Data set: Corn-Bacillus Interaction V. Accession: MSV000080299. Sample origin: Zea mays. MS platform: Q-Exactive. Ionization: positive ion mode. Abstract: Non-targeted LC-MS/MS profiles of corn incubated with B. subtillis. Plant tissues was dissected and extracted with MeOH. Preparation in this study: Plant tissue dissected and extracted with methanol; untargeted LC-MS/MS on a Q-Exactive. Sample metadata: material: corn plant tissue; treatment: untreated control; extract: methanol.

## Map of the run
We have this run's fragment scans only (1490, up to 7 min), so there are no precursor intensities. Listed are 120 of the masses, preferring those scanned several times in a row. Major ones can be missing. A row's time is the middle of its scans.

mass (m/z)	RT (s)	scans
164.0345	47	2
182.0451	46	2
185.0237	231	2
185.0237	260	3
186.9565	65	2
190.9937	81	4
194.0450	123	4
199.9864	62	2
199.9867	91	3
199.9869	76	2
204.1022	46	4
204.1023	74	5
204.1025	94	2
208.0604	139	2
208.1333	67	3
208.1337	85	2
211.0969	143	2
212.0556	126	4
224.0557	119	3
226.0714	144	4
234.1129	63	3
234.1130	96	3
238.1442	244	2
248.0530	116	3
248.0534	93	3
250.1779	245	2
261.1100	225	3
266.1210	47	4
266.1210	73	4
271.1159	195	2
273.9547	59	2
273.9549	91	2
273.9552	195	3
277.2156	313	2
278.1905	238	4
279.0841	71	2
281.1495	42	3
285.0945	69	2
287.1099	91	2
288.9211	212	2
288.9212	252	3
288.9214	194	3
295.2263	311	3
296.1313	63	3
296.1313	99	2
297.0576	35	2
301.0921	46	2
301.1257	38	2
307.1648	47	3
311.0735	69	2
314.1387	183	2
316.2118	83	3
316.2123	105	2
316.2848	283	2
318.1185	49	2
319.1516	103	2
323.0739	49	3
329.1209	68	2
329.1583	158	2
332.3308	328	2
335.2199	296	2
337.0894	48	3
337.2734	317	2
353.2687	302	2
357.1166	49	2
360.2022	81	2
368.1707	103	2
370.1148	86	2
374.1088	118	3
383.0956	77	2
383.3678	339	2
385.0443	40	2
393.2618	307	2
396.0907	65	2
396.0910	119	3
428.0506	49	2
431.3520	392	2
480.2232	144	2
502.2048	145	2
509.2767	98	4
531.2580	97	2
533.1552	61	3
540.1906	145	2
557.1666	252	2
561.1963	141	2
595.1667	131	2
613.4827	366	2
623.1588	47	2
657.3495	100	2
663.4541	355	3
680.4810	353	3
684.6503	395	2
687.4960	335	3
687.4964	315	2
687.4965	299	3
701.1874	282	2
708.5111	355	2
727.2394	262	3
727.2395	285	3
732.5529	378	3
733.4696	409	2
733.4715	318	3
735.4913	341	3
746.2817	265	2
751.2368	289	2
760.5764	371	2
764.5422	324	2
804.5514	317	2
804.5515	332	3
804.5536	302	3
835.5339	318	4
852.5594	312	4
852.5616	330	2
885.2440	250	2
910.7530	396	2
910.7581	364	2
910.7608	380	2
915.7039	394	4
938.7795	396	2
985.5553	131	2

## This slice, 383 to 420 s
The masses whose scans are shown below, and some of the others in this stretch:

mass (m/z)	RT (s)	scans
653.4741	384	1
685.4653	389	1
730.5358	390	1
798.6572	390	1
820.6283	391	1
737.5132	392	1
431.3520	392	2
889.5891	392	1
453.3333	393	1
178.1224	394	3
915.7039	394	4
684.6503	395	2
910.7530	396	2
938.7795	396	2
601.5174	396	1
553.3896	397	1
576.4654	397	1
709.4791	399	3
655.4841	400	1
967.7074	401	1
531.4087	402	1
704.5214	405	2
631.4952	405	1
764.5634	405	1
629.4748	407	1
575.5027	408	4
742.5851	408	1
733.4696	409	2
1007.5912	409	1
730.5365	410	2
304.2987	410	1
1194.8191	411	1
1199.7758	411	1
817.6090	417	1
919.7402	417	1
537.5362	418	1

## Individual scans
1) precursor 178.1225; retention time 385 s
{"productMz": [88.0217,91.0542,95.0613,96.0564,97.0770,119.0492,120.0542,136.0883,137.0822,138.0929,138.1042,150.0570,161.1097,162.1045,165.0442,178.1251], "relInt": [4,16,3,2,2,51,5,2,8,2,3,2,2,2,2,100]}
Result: Neutral losses: C3H9N to 119.0492. By mass alone: 91.0542 C7H7+. Possible markers: 91.0542 (benzyl or tropylium). Tentative formulas, best first: C11H16NO+, score 0.41.

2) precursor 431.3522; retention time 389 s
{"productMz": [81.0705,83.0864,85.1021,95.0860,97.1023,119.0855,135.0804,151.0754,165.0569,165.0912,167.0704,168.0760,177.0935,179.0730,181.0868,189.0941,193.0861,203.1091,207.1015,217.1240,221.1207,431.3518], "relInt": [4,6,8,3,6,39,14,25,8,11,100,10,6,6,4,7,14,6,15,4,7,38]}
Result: The ion is C28H47O3+. Confidence 0.93.
Peak assignments: 83.0864 = C6H11+; 85.1021 = C6H13+; 119.0855 = C9H11+; 135.0804 = C9H11O+; 151.0754 = C9H11O2+; 165.0912 = C10H13O2+; 167.0704 = C9H11O3+; 181.0868 = C10H13O3+; 193.0861 = C11H13O3+; 207.1015 = C12H15O3+; 431.3518 = precursor
Structure candidates for C28H46O3 [M+H]+, most likely first: CC(=CCC1=C(O)C(C)=C(C)C(=O)C1=O)CCCC(C)CCCC(C)CCCC(C)C, p=0.12; CC1=C(C)C2=C(CCC(C)(CCCC(C)CCCC(C)CCCC(C)C)O2)C(=O)C1=O, p=0.03; Cc1c(O)cc2c(c1C)OC(C)(CCCC(C)CCCC(C)CCCC(C)C)CC2=O, p=0.03; none of these, p=0.82

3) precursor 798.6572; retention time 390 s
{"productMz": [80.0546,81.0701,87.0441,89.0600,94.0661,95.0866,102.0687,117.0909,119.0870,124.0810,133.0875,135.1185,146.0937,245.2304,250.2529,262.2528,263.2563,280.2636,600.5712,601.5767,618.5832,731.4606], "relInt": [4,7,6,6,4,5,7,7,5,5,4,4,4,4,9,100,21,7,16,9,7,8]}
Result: By mass alone: 89.0600 C4H9O2+, 87.0441 C4H7O2+, 81.0701 C6H9+.

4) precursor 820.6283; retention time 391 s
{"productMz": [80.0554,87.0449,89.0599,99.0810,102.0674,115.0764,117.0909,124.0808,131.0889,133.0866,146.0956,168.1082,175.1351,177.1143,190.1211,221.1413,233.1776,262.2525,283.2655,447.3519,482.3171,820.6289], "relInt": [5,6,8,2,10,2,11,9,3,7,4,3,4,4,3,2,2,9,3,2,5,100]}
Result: Probably HexCer 40:2;O3, C46H87NO9, as [M+Na]+. Another ion of the same compound would help confirm this. Confidence 0.88.
Peak assignments: 87.0449 = C4H7O2+; 99.0810 = C6H11O+; 117.0909 = C6H13O2+; 146.0956 = C10H12N+; 175.1351 = C12H17N+•; 190.1211 = C10H17NNaO+; 233.1776 = C15H23NO+•; 262.2525 = C18H32N+; 447.3519 = C31H45NO+•; 820.6289 = precursor

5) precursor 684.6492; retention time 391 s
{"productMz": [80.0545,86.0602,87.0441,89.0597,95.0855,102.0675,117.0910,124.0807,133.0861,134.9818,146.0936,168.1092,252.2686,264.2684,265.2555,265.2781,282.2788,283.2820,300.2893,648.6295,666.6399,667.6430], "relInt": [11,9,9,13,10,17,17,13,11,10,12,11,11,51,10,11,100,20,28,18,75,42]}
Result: The ion is C42H86NO5+. Confidence 1.00. Class: Sphingolipids.
Peak assignments: 86.0602 = C4H8NO+; 87.0441 = C4H7O2+; 95.0855 = C7H11+; 117.0910 = C6H13O2+; 252.2686 = C17H34N+; 264.2684 = C18H34N+; 282.2788 = C18H36NO+; 300.2893 = C18H38NO2+; 648.6295 = C42H82NO3+ loss of 2 H2O; 666.6399 = C42H84NO4+ loss of H2O

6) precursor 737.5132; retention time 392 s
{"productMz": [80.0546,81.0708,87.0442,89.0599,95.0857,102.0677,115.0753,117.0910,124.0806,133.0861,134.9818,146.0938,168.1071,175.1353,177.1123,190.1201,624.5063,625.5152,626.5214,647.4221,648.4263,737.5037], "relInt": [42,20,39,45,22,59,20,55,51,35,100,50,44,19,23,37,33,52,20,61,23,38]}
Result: Tentative composition C40H75NaO8P+. Another ion of the same compound would help confirm this. Confidence 0.52.
Peak assignments: 81.0708 = C6H9+; 87.0442 = C4H7O2+; 95.0857 = C7H11+; 115.0753 = C6H11O2+; 117.0910 = C6H13O2+; 134.9818 = CH5NaO4P+; 737.5037 = precursor

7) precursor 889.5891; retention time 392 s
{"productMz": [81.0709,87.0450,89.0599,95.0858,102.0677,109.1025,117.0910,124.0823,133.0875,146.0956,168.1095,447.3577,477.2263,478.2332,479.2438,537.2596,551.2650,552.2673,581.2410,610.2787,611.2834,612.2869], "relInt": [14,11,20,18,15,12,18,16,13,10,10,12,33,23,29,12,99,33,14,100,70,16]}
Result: By mass alone: 146.0956 C10H12N+, 95.0858 C7H11+, 89.0599 C4H9O2+, 87.0450 C4H7O2+. Possible markers: 89.0599 (polyethylene glycol unit).

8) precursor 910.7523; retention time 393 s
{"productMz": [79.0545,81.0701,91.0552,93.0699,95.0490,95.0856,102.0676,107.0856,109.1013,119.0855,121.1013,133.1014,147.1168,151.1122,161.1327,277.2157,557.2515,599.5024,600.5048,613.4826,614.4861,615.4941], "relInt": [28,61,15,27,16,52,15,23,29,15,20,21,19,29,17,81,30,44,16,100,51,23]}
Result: Tentative composition C57H100NO7+.
Peak assignments: 79.0545 = C6H7+; 81.0701 = C6H9+; 91.0552 = C7H7+; 93.0699 = C7H9+; 95.0490 = C6H7O+; 95.0856 = C7H11+; 107.0856 = C8H11+; 109.1013 = C8H13+; 119.0855 = C9H11+; 121.1013 = C9H13+; 133.1014 = C10H13+; 147.1168 = C11H15+; 151.1122 = C10H15O+; 161.1327 = C12H17+; 277.2157 = C18H29O2+; 599.5024 = C39H67O4+; 613.4826 = C39H65O5+

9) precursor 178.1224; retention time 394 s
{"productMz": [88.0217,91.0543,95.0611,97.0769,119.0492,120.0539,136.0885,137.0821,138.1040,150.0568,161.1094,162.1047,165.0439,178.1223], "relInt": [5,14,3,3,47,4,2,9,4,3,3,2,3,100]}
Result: The ion is C11H16NO+. Confidence 0.96.
Peak assignments: 91.0543 = C7H7+ loss of C4H9NO; 119.0492 = C8H7O+ loss of C3H9N; 178.1223 = precursor

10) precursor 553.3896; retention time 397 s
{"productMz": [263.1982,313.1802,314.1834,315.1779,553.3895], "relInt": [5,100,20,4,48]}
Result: Ion C30H58NaO5S+, likely [M+Na]+ of C30H58O5S; structure open. Confidence 0.71.
Peak assignments: 263.1982 = C15H28NaO2+; 313.1802 = C15H30NaO3S+; 553.3895 = precursor
Structure candidates for C30H58O5S [M+Na]+, most likely first: Didodecyl 3,3'-sulphinylbispropionate, CCCCCCCCCCCCOC(=O)CC[S+]([O-])CCC(=O)OCCCCCCCCCCCC, p=0.37; none of these, p=0.63

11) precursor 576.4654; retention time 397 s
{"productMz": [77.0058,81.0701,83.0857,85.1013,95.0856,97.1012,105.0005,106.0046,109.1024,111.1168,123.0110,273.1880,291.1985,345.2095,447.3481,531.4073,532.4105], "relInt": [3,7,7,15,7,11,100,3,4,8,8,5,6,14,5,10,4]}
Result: Ion C32H66NO5S+, likely [M+NH4]+ of C32H62O5S; structure open. Confidence 0.81. Class: Carboxylic acids and derivatives.
Peak assignments: 81.0701 = C6H9+; 83.0857 = C6H11+; 85.1013 = C6H13+; 95.0856 = C7H11+; 97.1012 = C7H13+; 105.0005 = C3H5O2S+; 111.1168 = C8H15+; 123.0110 = C3H7O3S+; 273.1880 = C15H29O2S+; 291.1985 = C15H31O3S+; 447.3481 = C25H51O4S+; 531.4073 = C30H59O5S+ loss of C2H7N
Structure candidates for C32H62O5S [M+NH4]+, most likely first: CCCCCCCCCCCCCCOC(=O)CCS(=O)CCC(=O)OCCCCCCCCCCCC (in silico), p=0.19; none of these, p=0.81

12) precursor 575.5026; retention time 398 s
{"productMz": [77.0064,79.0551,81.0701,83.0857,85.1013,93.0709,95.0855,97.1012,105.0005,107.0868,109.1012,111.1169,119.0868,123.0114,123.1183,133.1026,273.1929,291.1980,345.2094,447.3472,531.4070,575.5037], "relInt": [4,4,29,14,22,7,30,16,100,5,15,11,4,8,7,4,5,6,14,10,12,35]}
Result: By mass alone: 111.1169 C8H15+, 109.1012 C8H13+, 97.1012 C7H13+, 95.0855 C7H11+, 85.1013 C6H13+, 83.0857 C6H11+, 81.0701 C6H9+.

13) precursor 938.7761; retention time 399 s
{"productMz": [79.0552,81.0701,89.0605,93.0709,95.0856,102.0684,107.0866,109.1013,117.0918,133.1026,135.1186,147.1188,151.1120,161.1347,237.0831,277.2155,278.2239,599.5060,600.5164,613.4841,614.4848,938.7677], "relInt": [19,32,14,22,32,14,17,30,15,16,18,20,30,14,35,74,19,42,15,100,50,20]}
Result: By mass alone: 151.1120 C10H15O+, 117.0918 C6H13O2+, 109.1013 C8H13+, 95.0856 C7H11+, 89.0605 C4H9O2+, 81.0701 C6H9+, 79.0552 C6H7+.

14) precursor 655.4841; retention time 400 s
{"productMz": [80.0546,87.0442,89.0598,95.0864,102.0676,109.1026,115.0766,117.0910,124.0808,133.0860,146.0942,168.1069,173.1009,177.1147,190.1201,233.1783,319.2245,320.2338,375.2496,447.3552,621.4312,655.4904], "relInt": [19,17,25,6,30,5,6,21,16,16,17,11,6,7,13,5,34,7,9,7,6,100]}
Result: By mass alone: 95.0864 C7H11+, 89.0598 C4H9O2+, 87.0442 C4H7O2+. Possible markers: 89.0598 (polyethylene glycol unit).

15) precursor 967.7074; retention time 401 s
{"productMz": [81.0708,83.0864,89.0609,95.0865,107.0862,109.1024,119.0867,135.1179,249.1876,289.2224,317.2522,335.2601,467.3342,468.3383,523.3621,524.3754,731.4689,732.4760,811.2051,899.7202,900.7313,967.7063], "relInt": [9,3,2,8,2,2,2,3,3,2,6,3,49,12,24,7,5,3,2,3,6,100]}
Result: By mass alone: 107.0862 C8H11+, 95.0865 C7H11+, 83.0864 C6H11+, 81.0708 C6H9+.

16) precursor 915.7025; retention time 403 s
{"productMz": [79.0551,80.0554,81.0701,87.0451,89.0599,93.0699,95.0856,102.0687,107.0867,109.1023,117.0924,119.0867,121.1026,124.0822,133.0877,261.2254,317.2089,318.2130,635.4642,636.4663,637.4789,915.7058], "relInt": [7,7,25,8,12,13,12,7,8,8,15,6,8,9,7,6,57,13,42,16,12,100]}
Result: Tentative composition C57H96NaO7+.
Peak assignments: 79.0551 = C6H7+; 81.0701 = C6H9+; 93.0699 = C7H9+; 95.0856 = C7H11+; 317.2089 = C18H30NaO3+; 637.4789 = C39H66NaO5+; 915.7058 = precursor

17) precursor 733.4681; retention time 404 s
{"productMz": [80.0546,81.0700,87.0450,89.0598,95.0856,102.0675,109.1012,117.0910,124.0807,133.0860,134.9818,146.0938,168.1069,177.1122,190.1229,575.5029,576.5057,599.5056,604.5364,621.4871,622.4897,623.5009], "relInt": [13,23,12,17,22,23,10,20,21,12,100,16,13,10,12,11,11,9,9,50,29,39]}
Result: By mass alone: 109.1012 C8H13+, 95.0856 C7H11+, 89.0598 C4H9O2+, 81.0700 C6H9+. Possible markers: 89.0598 (polyethylene glycol unit).

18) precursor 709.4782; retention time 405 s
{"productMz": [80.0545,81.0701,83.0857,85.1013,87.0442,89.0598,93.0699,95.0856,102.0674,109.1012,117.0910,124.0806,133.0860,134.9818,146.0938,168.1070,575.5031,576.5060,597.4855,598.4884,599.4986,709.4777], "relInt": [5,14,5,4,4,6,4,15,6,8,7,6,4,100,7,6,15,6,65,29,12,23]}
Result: Ion C38H71NaO8P+, likely [M+Na]+ of C38H71O8P; structure open. Confidence 0.99. Class: Glycerophospholipids.
Peak assignments: 81.0701 = C6H9+; 83.0857 = C6H11+; 85.1013 = C6H13+; 93.0699 = C7H9+; 95.0856 = C7H11+; 109.1012 = C8H13+; 117.0910 = C6H13O2+; 134.9818 = CH5NaO4P+; 599.4986 = C37H68NaO4+; 709.4777 = precursor
Structure candidates for C38H71O8P [M+Na]+, most likely first: CCCCCC=CCC=CCCCCCCCC(=O)OC(COC(=O)CCCCCCCCCCCCCCC)COP(=O)(O)OC, p=0.21; CCCC=CCC=CCCCCCCCC(=O)OC(COC(=O)CCCCCCCCCCCCCCCCC)COP(=O)(O)OC, p=0.04; CCCCCC=CCC=CCCCCCCCCCC(=O)OC(COC(=O)CCCCCCCCCCCCC)COP(=O)(O)OC, p=0.03; CCCCCCC=CCC=CCCCCCCCC(=O)OC(COC(=O)CCCCCCCCCCCCCC)COP(=O)(O)OC, p=0.03; none of these, p=0.69

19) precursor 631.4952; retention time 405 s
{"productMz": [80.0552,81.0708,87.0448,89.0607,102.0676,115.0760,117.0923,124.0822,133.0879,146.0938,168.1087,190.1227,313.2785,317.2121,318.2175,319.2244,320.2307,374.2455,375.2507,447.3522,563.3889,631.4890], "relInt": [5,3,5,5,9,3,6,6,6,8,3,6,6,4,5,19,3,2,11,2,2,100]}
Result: Ion C37H68NaO6+, likely [M+Na]+ of C37H68O6; structure open. Confidence 0.74.
Peak assignments: 81.0708 = C6H9+; 87.0448 = C4H7O2+; 115.0760 = C6H11O2+; 317.2121 = C20H29O3+; 319.2244 = C18H32NaO3+; 375.2507 = C21H36NaO4+; 631.4890 = precursor

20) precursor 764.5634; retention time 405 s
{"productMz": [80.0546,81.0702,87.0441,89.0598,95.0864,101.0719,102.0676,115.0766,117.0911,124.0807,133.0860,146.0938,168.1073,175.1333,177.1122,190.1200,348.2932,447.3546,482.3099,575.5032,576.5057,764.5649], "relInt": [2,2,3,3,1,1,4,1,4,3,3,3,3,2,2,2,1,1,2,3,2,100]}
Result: Probably HexCer 36:2;O3, C42H79NO9, as [M+Na]+. A better scan would help confirm this. Confidence 0.75.
Peak assignments: 81.0702 = C6H9+; 87.0441 = C4H7O2+; 95.0864 = C7H11+; 117.0911 = C6H13O2+; 146.0938 = C8H13NNa+; 175.1333 = C9H19O3+; 190.1200 = C10H17NNaO+; 764.5649 = precursor

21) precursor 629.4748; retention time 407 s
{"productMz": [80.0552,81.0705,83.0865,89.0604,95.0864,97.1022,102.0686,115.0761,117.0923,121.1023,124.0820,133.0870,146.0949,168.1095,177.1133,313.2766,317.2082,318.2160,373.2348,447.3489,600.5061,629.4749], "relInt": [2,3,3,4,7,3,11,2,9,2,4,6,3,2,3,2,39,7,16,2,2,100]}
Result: Tentative composition C37H66NaO6+. Confidence 0.63.
Peak assignments: 81.0705 = C6H9+; 83.0865 = C6H11+; 95.0864 = C7H11+; 115.0761 = C6H11O2+; 317.2082 = C18H30NaO3+; 373.2348 = C21H34NaO4+; 447.3489 = C28H47O4+; 629.4749 = precursor

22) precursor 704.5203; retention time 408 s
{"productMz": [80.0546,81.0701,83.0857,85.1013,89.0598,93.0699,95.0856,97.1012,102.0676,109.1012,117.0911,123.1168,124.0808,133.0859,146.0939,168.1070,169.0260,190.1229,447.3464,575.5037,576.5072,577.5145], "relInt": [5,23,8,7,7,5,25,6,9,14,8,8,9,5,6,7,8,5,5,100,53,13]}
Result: Ion C38H75NO8P+, likely [M+NH4]+ of C38H71O8P; structure open. Confidence 0.94. Class: Glycerophospholipids.
Peak assignments: 81.0701 = C6H9+; 83.0857 = C6H11+; 85.1013 = C6H13+; 93.0699 = C7H9+; 95.0856 = C7H11+; 97.1012 = C7H13+; 109.1012 = C8H13+; 117.0911 = C6H13O2+; 123.1168 = C9H15+; 169.0260 = C4H10O5P+; 190.1229 = C12H16NO+; 575.5037 = C37H67O4+

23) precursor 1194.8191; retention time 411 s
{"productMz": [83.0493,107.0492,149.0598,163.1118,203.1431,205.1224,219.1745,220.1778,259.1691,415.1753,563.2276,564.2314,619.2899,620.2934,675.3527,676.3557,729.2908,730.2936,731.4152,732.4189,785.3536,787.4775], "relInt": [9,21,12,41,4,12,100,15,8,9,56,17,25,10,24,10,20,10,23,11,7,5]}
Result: [M+NH4]+ of C73H108O12, probably Antioxidant 1010, CC(C)(C)c1cc(CCC(=O)OCC(COC(=O)CCc2cc(C(C)(C)C)c(O)c(C(C)(C)C)c2)(COC(=O)CCc2cc(C(C)(C)C)c(O)c(C(C)(C)C)c2)COC(=O)CCc2cc(C(C)(C)C)c(O)c(C(C)(C)C)c2)cc(C(C)(C)C)c1O. Confidence 0.84.
Peak assignments: 83.0493 = C5H7O+; 107.0492 = C7H7O+ hydroxybenzyl; 149.0598 = C9H9O2+; 163.1118 = C11H15O+; 203.1431 = C14H19O+; 205.1224 = C13H17O2+; 219.1745 = C15H23O+ from *Cc1cc(C(C)(C)C)c(O)c(C(C)(C)C)c1; 259.1691 = C17H23O2+; 415.1753 = C23H27O7+; 675.3527 = C40H51O9+; 729.2908 = C41H45O12+; 731.4152 = C44H59O9+; 785.3536 = C45H53O12+; 787.4775 = C48H67O9+
Structure candidates for C73H108O12 [M+NH4]+, most likely first: Antioxidant 1010, CC(C)(C)c1cc(CCC(=O)OCC(COC(=O)CCc2cc(C(C)(C)C)c(O)c(C(C)(C)C)c2)(COC(=O)CCc2cc(C(C)(C)C)c(O)c(C(C)(C)C)c2)COC(=O)CCc2cc(C(C)(C)C)c(O)c(C(C)(C)C)c2)cc(C(C)(C)C)c1O, p=0.84; none of these, p=0.16

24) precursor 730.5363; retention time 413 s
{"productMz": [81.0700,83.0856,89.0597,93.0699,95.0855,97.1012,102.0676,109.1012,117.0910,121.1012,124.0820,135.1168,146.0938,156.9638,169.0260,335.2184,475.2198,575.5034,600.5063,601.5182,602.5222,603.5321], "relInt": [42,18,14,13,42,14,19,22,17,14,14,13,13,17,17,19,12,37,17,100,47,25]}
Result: Tentative composition C40H77NO8P+. Confidence 0.85. Class: Glycerophospholipids.
Peak assignments: 81.0700 = C6H9+; 83.0856 = C6H11+; 93.0699 = C7H9+; 95.0855 = C7H11+; 97.1012 = C7H13+; 109.1012 = C8H13+; 117.0910 = C6H13O2+; 121.1012 = C9H13+; 135.1168 = C10H15+; 169.0260 = C4H10O5P+; 575.5034 = C37H67O4+; 601.5182 = C39H69O4+; 603.5321 = C39H71O4+

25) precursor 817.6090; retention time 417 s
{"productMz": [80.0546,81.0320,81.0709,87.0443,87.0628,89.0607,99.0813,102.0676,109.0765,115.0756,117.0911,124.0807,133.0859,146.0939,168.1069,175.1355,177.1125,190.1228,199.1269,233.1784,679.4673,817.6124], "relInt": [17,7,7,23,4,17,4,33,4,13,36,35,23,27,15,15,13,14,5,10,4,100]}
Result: By mass alone: 115.0756 C6H11O2+, 109.0765 C6H9N2+, 99.0813 C6H11O+, 87.0443 C4H7O2+.

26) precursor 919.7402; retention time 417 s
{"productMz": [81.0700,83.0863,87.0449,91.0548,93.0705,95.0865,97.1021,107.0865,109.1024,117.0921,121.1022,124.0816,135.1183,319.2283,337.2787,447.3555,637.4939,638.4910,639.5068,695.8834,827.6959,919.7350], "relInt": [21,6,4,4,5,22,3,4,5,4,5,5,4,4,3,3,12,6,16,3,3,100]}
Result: By mass alone: 97.1021 C7H13+, 95.0865 C7H11+, 93.0705 C7H9+, 91.0548 C7H7+, 87.0449 C4H7O2+, 83.0863 C6H11+, 81.0700 C6H9+. Possible markers: 91.0548 (benzyl or tropylium).

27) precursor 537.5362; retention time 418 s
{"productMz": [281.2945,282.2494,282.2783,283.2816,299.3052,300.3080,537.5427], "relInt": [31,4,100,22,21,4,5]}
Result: Tentatively N-[2-(hexadecanoylamino)ethyl]hexadecanamide, CCCCCCCCCCCCCCCC(=O)NCCNC(=O)CCCCCCCCCCCCCCC or a related isomer (C34H68N2O2, [M+H]+). Confidence 0.68. Class: Fatty Acyls.
Peak assignments: 281.2945 = C18H37N2+; 282.2783 = C18H36NO+; 299.3052 = C18H39N2O+

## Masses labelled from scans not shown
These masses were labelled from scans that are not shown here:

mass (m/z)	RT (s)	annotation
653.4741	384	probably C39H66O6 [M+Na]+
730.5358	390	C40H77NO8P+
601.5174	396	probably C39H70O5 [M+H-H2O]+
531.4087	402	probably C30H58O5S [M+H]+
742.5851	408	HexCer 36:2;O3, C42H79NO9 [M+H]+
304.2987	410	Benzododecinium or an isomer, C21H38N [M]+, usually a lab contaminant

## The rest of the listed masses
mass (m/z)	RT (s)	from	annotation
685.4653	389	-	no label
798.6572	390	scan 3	no label
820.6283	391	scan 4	likely HexCer 40:2;O3, C46H87NO9 [M+Na]+
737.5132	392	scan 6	tentatively C40H75NaO8P+
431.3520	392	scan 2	C28H47O3+
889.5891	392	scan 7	no label
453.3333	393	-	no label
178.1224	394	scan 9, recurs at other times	C11H16NO+ (perhaps background, or a peak's tail)
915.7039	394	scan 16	tentatively C57H96NaO7+
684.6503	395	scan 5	C42H86NO5+
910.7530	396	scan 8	tentatively C57H100NO7+
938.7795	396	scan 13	no label
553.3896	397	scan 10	probably C30H58O5S [M+Na]+
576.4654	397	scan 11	probably C32H62O5S [M+NH4]+
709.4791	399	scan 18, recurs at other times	probably C38H71O8P [M+Na]+ (perhaps background, or a peak's tail)
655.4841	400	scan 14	no label
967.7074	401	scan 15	no label
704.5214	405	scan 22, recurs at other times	probably C38H71O8P [M+NH4]+ (perhaps background, or a peak's tail)
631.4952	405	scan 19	probably C37H68O6 [M+Na]+
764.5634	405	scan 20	likely HexCer 36:2;O3, C42H79NO9 [M+Na]+
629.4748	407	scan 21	tentatively C37H66NaO6+
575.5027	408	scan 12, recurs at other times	no label (perhaps background, or a peak's tail)
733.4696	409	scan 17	no label
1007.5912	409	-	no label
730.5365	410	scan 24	tentatively C40H77NO8P+
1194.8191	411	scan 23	likely Antioxidant 1010, C73H108O12 [M+NH4]+, usually a lab contaminant
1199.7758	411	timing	probably [M+Na]+ of the molecule that gives 1194.8191 (likely Antioxidant 1010), usually a lab contaminant
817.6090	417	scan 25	no label
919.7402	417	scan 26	no label
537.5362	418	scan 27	tentatively N-[2-(hexadecanoylamino)ethyl]hexadecanamide or an isomer, C34H68N2O2 [M+H]+, usually a lab contaminant

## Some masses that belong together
- At 411 s, 2 masses probably come from one molecule, likely Antioxidant 1010 (C73H108O12), usually a lab contaminant: 1194.8191 [M+NH4]+ and 1199.7758 [M+Na]+.